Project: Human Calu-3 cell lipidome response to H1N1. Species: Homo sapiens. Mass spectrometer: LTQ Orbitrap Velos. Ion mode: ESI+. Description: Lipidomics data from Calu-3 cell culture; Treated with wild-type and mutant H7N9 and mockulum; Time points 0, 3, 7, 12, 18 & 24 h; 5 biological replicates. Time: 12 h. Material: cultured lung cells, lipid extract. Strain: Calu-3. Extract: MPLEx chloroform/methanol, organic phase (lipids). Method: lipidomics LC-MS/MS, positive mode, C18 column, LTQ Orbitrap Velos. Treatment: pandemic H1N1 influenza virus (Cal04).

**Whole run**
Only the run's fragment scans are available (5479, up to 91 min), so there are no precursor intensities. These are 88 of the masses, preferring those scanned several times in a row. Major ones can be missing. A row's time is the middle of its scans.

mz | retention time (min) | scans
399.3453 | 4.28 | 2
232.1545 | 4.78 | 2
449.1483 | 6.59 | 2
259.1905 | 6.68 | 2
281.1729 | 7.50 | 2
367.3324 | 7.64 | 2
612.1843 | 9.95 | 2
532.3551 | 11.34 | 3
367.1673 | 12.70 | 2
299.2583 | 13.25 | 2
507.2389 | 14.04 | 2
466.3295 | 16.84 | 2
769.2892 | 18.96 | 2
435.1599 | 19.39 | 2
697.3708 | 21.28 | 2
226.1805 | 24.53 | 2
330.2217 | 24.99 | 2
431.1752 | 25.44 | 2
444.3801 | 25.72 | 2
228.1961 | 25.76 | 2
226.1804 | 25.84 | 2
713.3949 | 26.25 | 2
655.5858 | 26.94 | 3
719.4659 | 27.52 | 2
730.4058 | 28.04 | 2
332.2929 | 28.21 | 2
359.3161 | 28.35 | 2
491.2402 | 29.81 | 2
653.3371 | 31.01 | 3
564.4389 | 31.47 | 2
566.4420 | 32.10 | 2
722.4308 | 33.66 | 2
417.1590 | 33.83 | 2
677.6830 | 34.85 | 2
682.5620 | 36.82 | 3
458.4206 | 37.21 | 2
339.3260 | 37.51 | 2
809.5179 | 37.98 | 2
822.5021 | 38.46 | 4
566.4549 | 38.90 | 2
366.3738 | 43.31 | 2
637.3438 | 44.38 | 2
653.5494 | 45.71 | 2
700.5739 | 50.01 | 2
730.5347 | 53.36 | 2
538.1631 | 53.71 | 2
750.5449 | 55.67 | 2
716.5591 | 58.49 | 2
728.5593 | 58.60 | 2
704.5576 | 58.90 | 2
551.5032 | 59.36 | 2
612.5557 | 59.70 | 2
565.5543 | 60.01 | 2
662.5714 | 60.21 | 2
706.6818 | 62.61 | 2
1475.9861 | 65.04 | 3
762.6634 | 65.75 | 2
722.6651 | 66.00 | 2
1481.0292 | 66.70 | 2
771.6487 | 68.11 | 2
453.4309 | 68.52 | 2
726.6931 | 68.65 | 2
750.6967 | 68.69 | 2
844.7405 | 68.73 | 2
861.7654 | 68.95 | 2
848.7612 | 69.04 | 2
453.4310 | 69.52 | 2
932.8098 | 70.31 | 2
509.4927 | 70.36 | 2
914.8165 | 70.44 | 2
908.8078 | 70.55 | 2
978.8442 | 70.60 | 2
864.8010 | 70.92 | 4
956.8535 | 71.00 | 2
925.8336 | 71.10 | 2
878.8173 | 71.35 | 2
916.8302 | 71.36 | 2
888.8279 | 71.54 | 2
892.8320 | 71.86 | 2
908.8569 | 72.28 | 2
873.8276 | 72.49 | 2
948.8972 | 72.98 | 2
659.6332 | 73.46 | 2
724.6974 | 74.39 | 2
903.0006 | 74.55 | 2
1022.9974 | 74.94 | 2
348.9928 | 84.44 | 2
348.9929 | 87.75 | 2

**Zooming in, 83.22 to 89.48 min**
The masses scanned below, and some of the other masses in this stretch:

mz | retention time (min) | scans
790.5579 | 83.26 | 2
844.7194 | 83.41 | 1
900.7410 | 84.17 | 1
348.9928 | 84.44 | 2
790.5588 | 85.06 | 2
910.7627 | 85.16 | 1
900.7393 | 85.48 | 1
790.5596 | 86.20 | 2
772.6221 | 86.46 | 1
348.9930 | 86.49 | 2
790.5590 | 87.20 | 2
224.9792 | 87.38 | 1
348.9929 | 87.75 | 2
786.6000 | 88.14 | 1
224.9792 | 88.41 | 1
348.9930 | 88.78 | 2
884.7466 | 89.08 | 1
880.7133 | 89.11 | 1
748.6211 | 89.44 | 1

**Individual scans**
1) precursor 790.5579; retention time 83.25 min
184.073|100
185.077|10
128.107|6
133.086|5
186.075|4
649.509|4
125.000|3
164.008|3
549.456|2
Ion C42H81NO10P+, likely [M+H]+ of C42H80NO10P; structure open. Class: Glycerophospholipids.
Assigned peaks:
m/z 128.107 C7H14NO+
m/z 184.073 C5H15NO4P+

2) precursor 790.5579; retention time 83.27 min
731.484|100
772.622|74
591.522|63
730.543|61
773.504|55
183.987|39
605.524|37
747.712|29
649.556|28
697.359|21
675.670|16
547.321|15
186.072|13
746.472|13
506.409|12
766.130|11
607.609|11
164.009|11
Ion formula C42H81NO10P+; adduct and structure open. This scan alone may not settle the call.

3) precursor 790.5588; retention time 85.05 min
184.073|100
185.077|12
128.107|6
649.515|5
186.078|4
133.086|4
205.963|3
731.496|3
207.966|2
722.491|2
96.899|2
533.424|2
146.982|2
Ion C42H81NO10P+, likely [M+H]+ of C42H80NO10P; structure open. Class: Glycerophospholipids.
Assigned peaks:
m/z 128.107 C7H14NO+
m/z 184.073 C5H15NO4P+
m/z 649.515 C36H74O7P+

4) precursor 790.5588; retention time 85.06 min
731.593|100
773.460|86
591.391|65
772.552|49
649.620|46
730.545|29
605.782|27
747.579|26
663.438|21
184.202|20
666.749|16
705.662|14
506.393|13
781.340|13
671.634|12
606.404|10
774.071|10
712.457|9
Tentative composition C42H81NO10P+.

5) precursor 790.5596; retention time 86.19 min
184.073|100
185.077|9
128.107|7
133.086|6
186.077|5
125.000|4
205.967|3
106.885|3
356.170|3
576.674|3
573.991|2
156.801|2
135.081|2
Ion C42H81NO10P+, likely [M+H]+ of C42H80NO10P; structure open. Class: Glycerophospholipids.
Assigned peaks:
m/z 128.107 C7H14NO+
m/z 184.073 C5H15NO4P+

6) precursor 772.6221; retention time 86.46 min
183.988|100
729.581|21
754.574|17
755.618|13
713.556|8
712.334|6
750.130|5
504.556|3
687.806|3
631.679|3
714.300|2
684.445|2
Tentative composition C44H87NO7P+.

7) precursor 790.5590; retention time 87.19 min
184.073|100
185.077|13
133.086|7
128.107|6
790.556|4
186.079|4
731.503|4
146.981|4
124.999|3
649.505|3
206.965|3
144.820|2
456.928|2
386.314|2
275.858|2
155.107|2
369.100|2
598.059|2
Ion C42H81NO10P+, likely [M+H]+ of C42H80NO10P; structure open. Class: Glycerophospholipids.
Assigned peaks:
m/z 128.107 C7H14NO+
m/z 184.073 C5H15NO4P+
m/z 790.556 C42H81NO10P+ precursor

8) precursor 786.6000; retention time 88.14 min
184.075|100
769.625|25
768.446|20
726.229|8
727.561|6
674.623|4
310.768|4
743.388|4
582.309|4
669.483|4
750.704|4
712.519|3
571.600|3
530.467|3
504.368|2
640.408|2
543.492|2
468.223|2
Fragments are those of a phosphatidylcholine. Mass fits PC 36:2, C44H84NO8P, as [M+H]+.
Assigned peaks:
m/z 727.561 C42H80O7P+

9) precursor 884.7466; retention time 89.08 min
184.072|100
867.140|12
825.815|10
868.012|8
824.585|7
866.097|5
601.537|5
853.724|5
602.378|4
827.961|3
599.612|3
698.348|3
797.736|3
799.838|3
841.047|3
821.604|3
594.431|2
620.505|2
Level 3: PC O-44:2 | C52H102NO7P | [M+H]+. Sum composition; the individual chains are not resolved.

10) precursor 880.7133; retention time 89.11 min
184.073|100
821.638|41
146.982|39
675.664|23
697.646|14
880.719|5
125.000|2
Tentative composition C50H100NNaO7P+. Class: Glycerophospholipids.
Assigned peaks:
m/z 146.982 C2H5NaO4P+
m/z 821.638 C47H91NaO7P+
m/z 880.719 C50H100NNaO7P+ precursor

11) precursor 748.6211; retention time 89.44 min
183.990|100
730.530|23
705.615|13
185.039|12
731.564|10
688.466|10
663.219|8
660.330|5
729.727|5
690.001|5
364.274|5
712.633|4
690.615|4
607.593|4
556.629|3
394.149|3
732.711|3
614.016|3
Tentative composition C42H87NO7P+.

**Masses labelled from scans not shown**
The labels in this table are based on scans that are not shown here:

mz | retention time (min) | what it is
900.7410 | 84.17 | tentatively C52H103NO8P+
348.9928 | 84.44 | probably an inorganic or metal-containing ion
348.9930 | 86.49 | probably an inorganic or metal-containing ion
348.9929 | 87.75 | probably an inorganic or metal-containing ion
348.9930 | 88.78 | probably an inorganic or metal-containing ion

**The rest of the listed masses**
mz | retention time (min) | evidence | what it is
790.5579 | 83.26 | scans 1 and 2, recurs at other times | probably C42H80NO10P [M+H]+ (perhaps background, or a peak's tail)
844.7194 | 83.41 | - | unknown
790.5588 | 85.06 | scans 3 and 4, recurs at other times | probably C42H80NO10P [M+H]+ (perhaps background, or a peak's tail)
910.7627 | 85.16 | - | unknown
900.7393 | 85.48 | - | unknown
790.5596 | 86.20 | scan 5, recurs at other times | probably C42H80NO10P [M+H]+ (perhaps background, or a peak's tail)
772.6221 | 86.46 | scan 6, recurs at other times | tentatively C44H87NO7P+ (perhaps background, or a peak's tail)
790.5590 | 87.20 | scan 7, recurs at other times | probably C42H80NO10P [M+H]+ (perhaps background, or a peak's tail)
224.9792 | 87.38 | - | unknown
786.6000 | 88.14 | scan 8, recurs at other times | PC 36:2, C44H84NO8P [M+H]+ (perhaps background, or a peak's tail)
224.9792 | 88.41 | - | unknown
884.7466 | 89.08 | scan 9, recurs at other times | PC O-44:2, C52H102NO7P [M+H]+ (perhaps background, or a peak's tail)
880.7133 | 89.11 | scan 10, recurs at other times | tentatively C50H100NNaO7P+ (perhaps background, or a peak's tail)
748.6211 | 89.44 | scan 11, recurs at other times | tentatively C42H87NO7P+ (perhaps background, or a peak's tail)